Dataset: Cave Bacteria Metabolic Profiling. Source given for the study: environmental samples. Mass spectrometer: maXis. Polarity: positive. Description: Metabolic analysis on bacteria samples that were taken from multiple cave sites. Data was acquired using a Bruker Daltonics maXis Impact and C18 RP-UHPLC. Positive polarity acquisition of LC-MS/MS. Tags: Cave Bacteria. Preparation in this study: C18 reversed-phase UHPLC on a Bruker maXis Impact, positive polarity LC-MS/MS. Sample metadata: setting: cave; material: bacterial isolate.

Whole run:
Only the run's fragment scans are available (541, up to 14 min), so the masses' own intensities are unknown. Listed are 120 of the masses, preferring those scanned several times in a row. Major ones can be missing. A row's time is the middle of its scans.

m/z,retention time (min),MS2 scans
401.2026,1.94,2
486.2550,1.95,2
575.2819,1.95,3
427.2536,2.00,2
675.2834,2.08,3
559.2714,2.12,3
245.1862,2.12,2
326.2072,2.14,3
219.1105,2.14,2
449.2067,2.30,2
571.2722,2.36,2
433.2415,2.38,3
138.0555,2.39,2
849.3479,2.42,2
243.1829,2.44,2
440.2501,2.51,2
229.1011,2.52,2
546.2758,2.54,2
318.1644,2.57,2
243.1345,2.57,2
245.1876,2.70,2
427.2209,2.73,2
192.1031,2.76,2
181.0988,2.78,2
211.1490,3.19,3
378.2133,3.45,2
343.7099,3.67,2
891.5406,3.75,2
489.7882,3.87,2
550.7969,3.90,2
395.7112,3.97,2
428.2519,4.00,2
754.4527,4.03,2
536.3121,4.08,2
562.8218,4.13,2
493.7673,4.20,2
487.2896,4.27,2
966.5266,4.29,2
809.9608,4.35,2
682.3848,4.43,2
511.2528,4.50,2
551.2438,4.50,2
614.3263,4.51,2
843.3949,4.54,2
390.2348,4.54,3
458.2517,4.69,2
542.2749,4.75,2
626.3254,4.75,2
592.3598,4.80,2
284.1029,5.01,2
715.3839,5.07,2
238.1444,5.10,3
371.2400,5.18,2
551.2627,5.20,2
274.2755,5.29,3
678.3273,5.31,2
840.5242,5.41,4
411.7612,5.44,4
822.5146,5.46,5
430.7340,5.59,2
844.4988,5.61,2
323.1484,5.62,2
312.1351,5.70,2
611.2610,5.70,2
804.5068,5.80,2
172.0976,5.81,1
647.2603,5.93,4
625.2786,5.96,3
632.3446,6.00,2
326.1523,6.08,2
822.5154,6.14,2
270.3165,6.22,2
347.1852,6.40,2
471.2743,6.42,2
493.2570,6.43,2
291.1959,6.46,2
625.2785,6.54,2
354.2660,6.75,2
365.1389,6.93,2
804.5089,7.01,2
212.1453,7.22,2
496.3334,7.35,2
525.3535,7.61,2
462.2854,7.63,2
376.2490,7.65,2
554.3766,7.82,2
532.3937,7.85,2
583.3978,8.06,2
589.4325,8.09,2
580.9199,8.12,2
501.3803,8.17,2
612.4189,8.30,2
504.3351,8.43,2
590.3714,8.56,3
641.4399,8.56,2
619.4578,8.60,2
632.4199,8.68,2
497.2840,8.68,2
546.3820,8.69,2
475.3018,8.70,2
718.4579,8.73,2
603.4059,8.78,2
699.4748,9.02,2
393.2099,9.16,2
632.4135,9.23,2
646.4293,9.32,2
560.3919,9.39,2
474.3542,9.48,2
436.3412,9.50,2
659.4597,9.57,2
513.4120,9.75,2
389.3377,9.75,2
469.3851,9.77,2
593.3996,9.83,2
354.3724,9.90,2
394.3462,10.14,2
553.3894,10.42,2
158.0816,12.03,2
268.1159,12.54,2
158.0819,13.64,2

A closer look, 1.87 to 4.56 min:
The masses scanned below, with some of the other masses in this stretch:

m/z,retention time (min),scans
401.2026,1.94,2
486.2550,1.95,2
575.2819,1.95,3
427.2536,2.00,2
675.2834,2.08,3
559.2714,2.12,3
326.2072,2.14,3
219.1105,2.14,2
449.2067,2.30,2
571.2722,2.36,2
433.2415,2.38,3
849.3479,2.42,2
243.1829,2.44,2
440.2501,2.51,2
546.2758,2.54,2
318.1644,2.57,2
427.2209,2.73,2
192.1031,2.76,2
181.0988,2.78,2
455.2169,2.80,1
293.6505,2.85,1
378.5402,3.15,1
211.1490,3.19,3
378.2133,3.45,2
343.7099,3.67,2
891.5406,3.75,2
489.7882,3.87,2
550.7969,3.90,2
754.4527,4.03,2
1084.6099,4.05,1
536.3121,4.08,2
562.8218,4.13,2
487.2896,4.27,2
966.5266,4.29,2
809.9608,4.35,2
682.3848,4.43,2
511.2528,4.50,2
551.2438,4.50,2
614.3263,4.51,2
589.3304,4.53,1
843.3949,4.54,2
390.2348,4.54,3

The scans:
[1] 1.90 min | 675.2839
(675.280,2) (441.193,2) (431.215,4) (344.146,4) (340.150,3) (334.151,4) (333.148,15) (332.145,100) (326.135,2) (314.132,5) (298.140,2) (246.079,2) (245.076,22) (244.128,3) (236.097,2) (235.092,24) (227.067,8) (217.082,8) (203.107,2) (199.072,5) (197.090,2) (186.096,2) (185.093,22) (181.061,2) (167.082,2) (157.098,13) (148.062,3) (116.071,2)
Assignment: C27H43N6O14+; most likely C27H42N6O14 as [M+H]+. No structure assigned. Likely class: Polypeptides.
Fragment ions: m/z 675.280 C27H43N6O14+ (precursor); m/z 185.093 C8H13N2O3+; m/z 157.098 C7H13N2O2+

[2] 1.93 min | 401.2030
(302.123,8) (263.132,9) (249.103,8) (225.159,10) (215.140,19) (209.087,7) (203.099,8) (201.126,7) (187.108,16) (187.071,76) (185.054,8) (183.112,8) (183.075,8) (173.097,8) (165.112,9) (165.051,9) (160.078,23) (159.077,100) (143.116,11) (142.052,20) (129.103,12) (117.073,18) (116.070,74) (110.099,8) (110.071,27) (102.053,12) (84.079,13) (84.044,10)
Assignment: C17H29N4O7+; most likely C17H28N4O7 as [M+H]+. No structure assigned.
Fragment ions: m/z 302.123 C13H20NO7+ loss of C4H9N3; m/z 225.159 C12H21N2O2+; m/z 215.140 C10H19N2O3+; m/z 209.087 C5H13N4O5+; m/z 187.108 C8H15N2O3+; m/z 187.071 C7H11N2O4+; m/z 185.054 C7H9N2O4+; m/z 183.112 C9H15N2O2+; m/z 173.097 C12H13O+; m/z 165.051 C4H9N2O5+; m/z 159.077 C6H11N2O3+; m/z 143.116 C7H15N2O+; m/z 129.103 C6H13N2O+; m/z 116.070 C5H10NO2+; m/z 110.071 C5H8N3+; m/z 84.079 C5H10N+; m/z 84.044 C4H6NO+

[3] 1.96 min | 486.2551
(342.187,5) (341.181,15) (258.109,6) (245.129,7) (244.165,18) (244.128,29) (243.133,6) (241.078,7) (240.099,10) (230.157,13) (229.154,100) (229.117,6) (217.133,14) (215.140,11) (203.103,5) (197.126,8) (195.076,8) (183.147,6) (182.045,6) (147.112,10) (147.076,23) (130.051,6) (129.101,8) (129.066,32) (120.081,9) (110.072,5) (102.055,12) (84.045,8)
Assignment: C21H36N5O8+; most likely C21H35N5O8 as [M+H]+. No structure assigned.
Fragment ions: m/z 341.181 C15H25N4O5+; m/z 258.109 C10H16N3O5+; m/z 244.165 C11H22N3O3+; m/z 244.128 C10H18N3O4+; m/z 243.133 C11H19N2O4+; m/z 229.154 C11H21N2O3+; m/z 217.133 C13H17N2O+; m/z 215.140 C10H19N2O3+; m/z 203.103 C8H15N2O4+; m/z 197.126 C5H17N4O4+; m/z 195.076 C9H11N2O3+; m/z 147.112 C6H15N2O2+; m/z 147.076 C5H11N2O3+; m/z 130.051 C5H8NO3+; m/z 129.066 C5H9N2O2+; m/z 120.081 C8H10N+; m/z 110.072 C5H8N3+; m/z 102.055 C4H8NO2+; m/z 84.045 C4H6NO+

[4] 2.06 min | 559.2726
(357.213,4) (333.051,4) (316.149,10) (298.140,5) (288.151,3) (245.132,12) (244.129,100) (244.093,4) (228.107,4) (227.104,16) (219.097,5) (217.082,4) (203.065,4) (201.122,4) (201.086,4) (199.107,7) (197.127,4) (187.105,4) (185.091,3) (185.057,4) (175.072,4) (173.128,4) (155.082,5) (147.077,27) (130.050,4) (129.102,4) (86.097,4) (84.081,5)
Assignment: C23H39N6O10+; most likely C23H38N6O10 as [M+H]+. No structure assigned.
Fragment ions: m/z 298.140 C13H20N3O5+; m/z 244.129 C10H18N3O4+; m/z 244.093 C9H14N3O5+; m/z 199.107 C9H15N2O3+; m/z 197.127 C10H17N2O2+; m/z 155.082 C7H11N2O2+; m/z 147.077 C5H11N2O3+; m/z 129.102 C6H13N2O+; m/z 86.097 C5H12N+; m/z 84.081 C5H10N+

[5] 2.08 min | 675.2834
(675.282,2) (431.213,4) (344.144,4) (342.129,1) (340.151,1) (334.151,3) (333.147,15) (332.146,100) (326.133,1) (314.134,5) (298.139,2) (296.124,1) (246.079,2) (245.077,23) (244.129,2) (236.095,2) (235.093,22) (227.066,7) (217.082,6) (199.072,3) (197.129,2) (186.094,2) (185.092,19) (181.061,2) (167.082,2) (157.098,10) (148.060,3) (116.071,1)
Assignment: C27H43N6O14+; most likely C27H42N6O14 as [M+H]+. No structure assigned. Likely class: Polypeptides.
Fragment ions: m/z 675.282 C27H43N6O14+ (precursor); m/z 185.092 C8H13N2O3+; m/z 157.098 C7H13N2O2+

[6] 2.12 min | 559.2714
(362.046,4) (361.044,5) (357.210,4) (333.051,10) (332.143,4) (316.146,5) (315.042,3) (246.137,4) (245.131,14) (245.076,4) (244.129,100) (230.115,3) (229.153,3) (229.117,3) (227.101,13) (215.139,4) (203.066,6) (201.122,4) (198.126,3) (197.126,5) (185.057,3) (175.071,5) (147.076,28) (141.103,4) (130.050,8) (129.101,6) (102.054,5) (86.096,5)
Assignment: C23H39N6O10+; most likely C23H38N6O10 as [M+H]+. No structure assigned. Likely class: Polypeptides.
Fragment ions: m/z 316.146 C8H22N5O8+; m/z 244.129 C10H18N3O4+; m/z 201.122 C9H17N2O3+; m/z 147.076 C5H11N2O3+; m/z 130.050 C5H8NO3+; m/z 129.101 C6H13N2O+; m/z 102.054 C4H8NO2+; m/z 86.096 C5H12N+

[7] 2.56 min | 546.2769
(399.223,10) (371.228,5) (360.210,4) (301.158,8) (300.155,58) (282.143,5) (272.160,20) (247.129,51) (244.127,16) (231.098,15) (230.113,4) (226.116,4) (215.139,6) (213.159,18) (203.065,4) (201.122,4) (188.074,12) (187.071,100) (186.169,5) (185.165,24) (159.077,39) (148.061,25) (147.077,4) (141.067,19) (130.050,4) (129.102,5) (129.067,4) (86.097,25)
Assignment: C23H40N5O10+; most likely C23H39N5O10 as [M+H]+. No structure assigned.
Fragment ions: m/z 272.160 C12H22N3O4+; m/z 247.129 C10H19N2O5+; m/z 231.098 C9H15N2O5+; m/z 230.113 C9H16N3O4+; m/z 215.139 C10H19N2O3+; m/z 213.159 C11H21N2O2+; m/z 187.071 C7H11N2O4+; m/z 185.165 C10H21N2O+; m/z 159.077 C6H11N2O3+; m/z 147.077 C5H11N2O3+; m/z 141.067 C6H9N2O2+; m/z 129.102 C6H13N2O+; m/z 86.097 C5H12N+

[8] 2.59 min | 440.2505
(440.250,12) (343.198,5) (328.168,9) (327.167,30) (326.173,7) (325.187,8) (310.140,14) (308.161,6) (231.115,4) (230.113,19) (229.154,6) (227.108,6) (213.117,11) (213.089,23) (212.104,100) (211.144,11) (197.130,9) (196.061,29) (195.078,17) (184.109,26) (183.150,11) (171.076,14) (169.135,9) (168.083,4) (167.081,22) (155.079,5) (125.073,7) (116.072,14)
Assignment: C20H34N5O6+; most likely C20H33N5O6 as [M+H]+. No structure assigned.
Fragment ions: m/z 440.250 C20H34N5O6+ (precursor); m/z 343.198 C15H27N4O5+ loss of C5H7NO; m/z 326.173 C15H24N3O5+; m/z 325.187 C15H25N4O4+; m/z 310.140 C14H20N3O5+; m/z 308.161 C15H22N3O4+; m/z 230.113 C9H16N3O4+; m/z 229.154 C11H21N2O3+; m/z 227.108 C15H15O2+; m/z 212.104 C9H14N3O3+; m/z 211.144 C11H19N2O2+; m/z 197.130 C10H17N2O2+; m/z 195.078 C9H11N2O3+; m/z 184.109 C8H14N3O2+; m/z 183.150 C10H19N2O+; m/z 171.076 C7H11N2O3+; m/z 169.135 C9H17N2O+; m/z 167.081 C8H11N2O2+; m/z 116.072 C5H10NO2+
Candidates for C20H33N5O6 [M+H]+, with the chance of each: CCC(C)C(N)C(=O)N1CCCC1C(=O)NC(CC(N)=O)C(=O)N1CCCC1C(=O)O (in silico) 0.07; CC(C)CC(N)C(=O)N1CCCC1C(=O)NC(CC(N)=O)C(=O)N1CCCC1C(=O)O (in silico) 0.05; not listed 0.88

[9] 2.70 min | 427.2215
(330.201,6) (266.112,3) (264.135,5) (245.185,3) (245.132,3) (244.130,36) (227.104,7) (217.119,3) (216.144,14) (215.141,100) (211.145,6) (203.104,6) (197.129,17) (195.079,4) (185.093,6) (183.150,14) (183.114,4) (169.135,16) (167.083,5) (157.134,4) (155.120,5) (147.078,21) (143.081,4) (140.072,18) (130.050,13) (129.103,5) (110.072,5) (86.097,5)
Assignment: Composition C19H31N4O7+; not identified further.
Fragment ions: m/z 330.201 C15H28N3O5+ loss of C4H3NO2; m/z 264.135 C13H18N3O3+; m/z 244.130 C10H18N3O4+; m/z 227.104 C10H15N2O4+; m/z 215.141 C10H19N2O3+; m/z 211.145 C11H19N2O2+; m/z 203.104 C8H15N2O4+; m/z 197.129 C10H17N2O2+; m/z 185.093 C8H13N2O3+; m/z 183.150 C10H19N2O+; m/z 183.114 C9H15N2O2+; m/z 169.135 C9H17N2O+; m/z 167.083 C8H11N2O2+; m/z 157.134 C8H17N2O+; m/z 147.078 C5H11N2O3+; m/z 140.072 C7H10NO2+; m/z 130.050 C5H8NO3+; m/z 129.103 C6H13N2O+; m/z 110.072 C5H8N3+; m/z 86.097 C5H12N+
Candidates for C19H32N4O8 [M+H-H2O]+, with the chance of each: CC(C)C(NC(=O)C1CCCN1C(=O)C(NC(=O)C(N)CCC(=O)O)C(C)O)C(=O)O (in silico) 0.17; not listed 0.83

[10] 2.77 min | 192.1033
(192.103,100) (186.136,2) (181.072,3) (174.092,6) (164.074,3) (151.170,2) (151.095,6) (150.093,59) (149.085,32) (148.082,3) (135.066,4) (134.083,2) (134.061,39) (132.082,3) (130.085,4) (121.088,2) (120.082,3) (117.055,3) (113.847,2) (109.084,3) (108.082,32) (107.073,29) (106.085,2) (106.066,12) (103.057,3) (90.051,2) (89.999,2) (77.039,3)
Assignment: Composition C11H14NO2+; not identified further. Likely class: Pyridines and derivatives.
Fragment ions: m/z 192.103 C11H14NO2+ (precursor); m/z 174.092 C11H12NO+ loss of H2O; m/z 150.093 C9H12NO+ loss of C2H2O; m/z 134.061 C8H8NO+ loss of C3H6O; m/z 132.082 C9H10N+ loss of C2H4O2; m/z 120.082 C8H10N+ loss of C3H4O2; m/z 108.082 C7H10N+ loss of C4H4O2; m/z 106.066 C7H8N+ loss of C4H6O2; m/z 77.039 C6H5+

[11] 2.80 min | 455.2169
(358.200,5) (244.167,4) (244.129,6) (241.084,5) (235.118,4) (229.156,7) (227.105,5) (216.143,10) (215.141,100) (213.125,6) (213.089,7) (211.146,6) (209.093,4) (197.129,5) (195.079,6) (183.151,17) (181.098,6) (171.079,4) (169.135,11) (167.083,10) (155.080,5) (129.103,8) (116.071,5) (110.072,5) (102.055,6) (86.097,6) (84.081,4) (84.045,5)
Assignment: C20H31N4O8+; most likely C20H30N4O8 as [M+H]+. No structure assigned.
Fragment ions: m/z 244.167 C11H22N3O3+; m/z 244.129 C10H18N3O4+; m/z 209.093 C10H13N2O3+; m/z 197.129 C10H17N2O2+; m/z 183.151 C10H19N2O+; m/z 181.098 C9H13N2O2+; m/z 169.135 C9H17N2O+; m/z 167.083 C8H11N2O2+; m/z 155.080 C7H11N2O2+; m/z 129.103 C6H13N2O+; m/z 116.071 C5H10NO2+; m/z 110.072 C5H8N3+; m/z 102.055 C4H8NO2+; m/z 86.097 C5H12N+; m/z 84.081 C5H10N+; m/z 84.045 C4H6NO+
Candidates for C20H30N4O8 [M+H]+, with the chance of each: CC(C)C(NC(=O)C1CCCN1C(=O)C(CCC(=O)O)NC(=O)C1CCC(=O)N1)C(=O)O (in silico) 0.16; not listed 0.84

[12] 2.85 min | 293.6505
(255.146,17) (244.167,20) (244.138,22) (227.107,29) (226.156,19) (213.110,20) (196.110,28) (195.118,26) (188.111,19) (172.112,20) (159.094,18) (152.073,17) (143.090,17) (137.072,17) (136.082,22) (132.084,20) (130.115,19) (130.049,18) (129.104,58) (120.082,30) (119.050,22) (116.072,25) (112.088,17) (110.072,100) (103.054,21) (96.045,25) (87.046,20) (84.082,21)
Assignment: Low-mass fragments fit 87.046 C4H7O2+, 84.082 C5H10N+. No confident formula. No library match.

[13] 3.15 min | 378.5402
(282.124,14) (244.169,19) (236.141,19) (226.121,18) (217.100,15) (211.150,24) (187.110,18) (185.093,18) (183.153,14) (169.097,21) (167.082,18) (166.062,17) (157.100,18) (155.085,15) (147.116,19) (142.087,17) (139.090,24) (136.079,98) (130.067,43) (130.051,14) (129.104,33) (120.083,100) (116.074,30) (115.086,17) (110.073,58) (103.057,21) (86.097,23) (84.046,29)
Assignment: Low-mass fragments fit 115.086 C5H11N2O+, 86.097 C5H12N+. No confident formula. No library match.

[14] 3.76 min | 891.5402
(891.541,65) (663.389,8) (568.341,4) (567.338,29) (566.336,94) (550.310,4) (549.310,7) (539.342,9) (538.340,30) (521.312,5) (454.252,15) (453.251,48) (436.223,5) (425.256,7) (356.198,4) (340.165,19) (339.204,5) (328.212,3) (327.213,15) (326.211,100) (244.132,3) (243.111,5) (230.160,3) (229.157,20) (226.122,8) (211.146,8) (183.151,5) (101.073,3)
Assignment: Tentative composition C42H71N10O11+. This scan alone may not settle the call.
Fragment ions: m/z 891.541 C42H71N10O11+ (precursor); m/z 226.122 C15H16NO+; m/z 183.151 C10H19N2O+

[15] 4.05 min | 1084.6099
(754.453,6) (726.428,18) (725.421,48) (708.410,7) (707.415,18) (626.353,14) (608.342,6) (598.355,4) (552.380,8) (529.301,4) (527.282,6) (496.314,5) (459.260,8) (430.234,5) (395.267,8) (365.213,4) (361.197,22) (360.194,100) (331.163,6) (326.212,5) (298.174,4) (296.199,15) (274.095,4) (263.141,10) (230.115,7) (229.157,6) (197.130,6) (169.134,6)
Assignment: Tentatively CC(C)C(NC(=O)C(NC(=O)C1CCCN1C(=O)C(NC(=O)C(CCC(N)=O)NC(=O)C(N)C(C)O)C(C)O)C(C)C)C(=O)NC(C(=O)N1CCCC1C(=O)N1CCCC1C(=O)NC(Cc1ccccc1)C(=O)O)C(C)C or a related isomer (C52H81N11O14, [M+H]+).
Fragment ions: m/z 197.130 C10H17N2O2+; m/z 169.134 C9H17N2O+
Candidates for C52H81N11O14 [M+H]+, with the chance of each: CC(C)C(NC(=O)C(NC(=O)C1CCCN1C(=O)C(NC(=O)C(CCC(N)=O)NC(=O)C(N)C(C)O)C(C)O)C(C)C)C(=O)NC(C(=O)N1CCCC1C(=O)N1CCCC1C(=O)NC(Cc1ccccc1)C(=O)O)C(C)C 0.15; not listed 0.85

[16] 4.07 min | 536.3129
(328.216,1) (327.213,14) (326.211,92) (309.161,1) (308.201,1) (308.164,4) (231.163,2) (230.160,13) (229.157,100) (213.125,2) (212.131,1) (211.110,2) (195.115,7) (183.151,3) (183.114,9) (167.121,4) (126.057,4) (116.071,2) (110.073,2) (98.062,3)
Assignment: C26H42N5O7+; most likely C26H41N5O7 as [M+H]+. No structure assigned.
Fragment ions: m/z 308.164 C15H22N3O4+; m/z 183.114 C9H15N2O2+; m/z 126.057 C6H8NO2+
Candidates for C26H41N5O7 [M+H]+, with the chance of each: CCC(C)C(NC(=O)C1CCCN1C(=O)C1CCCN1C(=O)C(NC(=O)C1CCC(=O)N1)C(C)C)C(=O)O (in silico) 0.10; CC(C)CC(NC(=O)C1CCCN1C(=O)C1CCCN1C(=O)C(NC(=O)C1CCC(=O)N1)C(C)C)C(=O)O (in silico) 0.06; not listed 0.84

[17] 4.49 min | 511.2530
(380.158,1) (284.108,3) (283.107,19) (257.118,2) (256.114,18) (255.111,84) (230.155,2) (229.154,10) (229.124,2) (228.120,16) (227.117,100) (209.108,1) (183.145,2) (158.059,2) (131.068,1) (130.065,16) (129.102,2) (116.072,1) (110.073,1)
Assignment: C27H35N4O6+; most likely C27H34N4O6 as [M+H]+. No structure assigned.
Fragment ions: m/z 229.154 C11H21N2O3+; m/z 227.117 C14H15N2O+; m/z 130.065 C9H8N+

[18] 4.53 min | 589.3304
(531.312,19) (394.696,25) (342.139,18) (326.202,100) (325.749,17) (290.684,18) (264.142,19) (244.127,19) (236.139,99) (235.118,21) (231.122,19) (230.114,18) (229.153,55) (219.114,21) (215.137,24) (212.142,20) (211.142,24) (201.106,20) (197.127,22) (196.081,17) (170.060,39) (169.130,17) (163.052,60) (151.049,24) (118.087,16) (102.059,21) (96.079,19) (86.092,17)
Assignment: Tentative composition C29H45N6O7+. This scan alone may not settle the call.
Fragment ions: m/z 342.139 C13H20N5O6+; m/z 326.202 C11H28N5O6+; m/z 264.142 C11H22NO6+; m/z 236.139 C12H18N3O2+; m/z 230.114 C9H16N3O4+; m/z 229.153 C11H21N2O3+; m/z 219.114 C12H15N2O2+; m/z 197.127 C10H17N2O2+; m/z 196.081 C6H14NO6+; m/z 170.060 C11H8NO+; m/z 163.052 C8H7N2O2+; m/z 118.087 C5H12NO2+

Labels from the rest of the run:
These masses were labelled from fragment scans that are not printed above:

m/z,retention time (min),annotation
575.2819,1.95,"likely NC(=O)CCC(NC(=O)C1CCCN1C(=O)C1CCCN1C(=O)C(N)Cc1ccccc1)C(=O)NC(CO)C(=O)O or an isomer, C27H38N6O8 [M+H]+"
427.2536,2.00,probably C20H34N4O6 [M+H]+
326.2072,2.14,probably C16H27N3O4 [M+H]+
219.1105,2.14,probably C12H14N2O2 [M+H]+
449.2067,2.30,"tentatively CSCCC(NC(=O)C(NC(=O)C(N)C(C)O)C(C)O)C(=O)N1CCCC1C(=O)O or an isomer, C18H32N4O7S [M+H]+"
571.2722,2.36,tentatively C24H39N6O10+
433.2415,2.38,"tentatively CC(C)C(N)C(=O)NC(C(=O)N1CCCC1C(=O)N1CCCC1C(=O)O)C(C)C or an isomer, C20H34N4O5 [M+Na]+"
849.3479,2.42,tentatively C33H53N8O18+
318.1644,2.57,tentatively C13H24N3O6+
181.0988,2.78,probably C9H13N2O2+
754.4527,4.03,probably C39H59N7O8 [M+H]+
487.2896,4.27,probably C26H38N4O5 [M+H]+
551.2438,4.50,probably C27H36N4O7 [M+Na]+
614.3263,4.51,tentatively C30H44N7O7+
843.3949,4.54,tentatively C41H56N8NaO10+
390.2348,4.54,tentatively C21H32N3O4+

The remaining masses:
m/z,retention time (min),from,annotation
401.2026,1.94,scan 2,probably C17H28N4O7 [M+H]+
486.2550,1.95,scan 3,probably C21H35N5O8 [M+H]+
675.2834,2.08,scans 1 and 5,probably C27H42N6O14 [M+H]+
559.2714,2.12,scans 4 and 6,probably C23H38N6O10 [M+H]+
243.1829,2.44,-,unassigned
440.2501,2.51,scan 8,probably C20H33N5O6 [M+H]+
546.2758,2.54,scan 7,probably C23H39N5O10 [M+H]+
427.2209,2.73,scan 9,C19H31N4O7+
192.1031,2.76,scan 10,C11H14NO2+
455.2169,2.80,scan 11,probably C20H30N4O8 [M+H]+
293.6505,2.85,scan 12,unassigned
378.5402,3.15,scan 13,unassigned
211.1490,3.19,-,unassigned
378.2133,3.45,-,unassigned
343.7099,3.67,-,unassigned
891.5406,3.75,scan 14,tentatively C42H71N10O11+
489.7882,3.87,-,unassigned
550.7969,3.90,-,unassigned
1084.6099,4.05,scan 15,"tentatively CC(C)C(NC(=O)C(NC(=O)C1CCCN1C(=O)C(NC(=O)C(CCC(N)=O)NC(=O)C(N)C(C)O)C(C)O)C(C)C)C(=O)NC(C(=O)N1CCCC1C(=O)N1CCCC1C(=O)NC(Cc1ccccc1)C(=O)O)C(C)C or an isomer, C52H81N11O14 [M+H]+"
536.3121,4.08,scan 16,probably C26H41N5O7 [M+H]+
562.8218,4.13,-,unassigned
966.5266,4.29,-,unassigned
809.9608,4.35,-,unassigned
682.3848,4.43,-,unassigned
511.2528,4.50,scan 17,probably C27H34N4O6 [M+H]+
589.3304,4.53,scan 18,tentatively C29H45N6O7+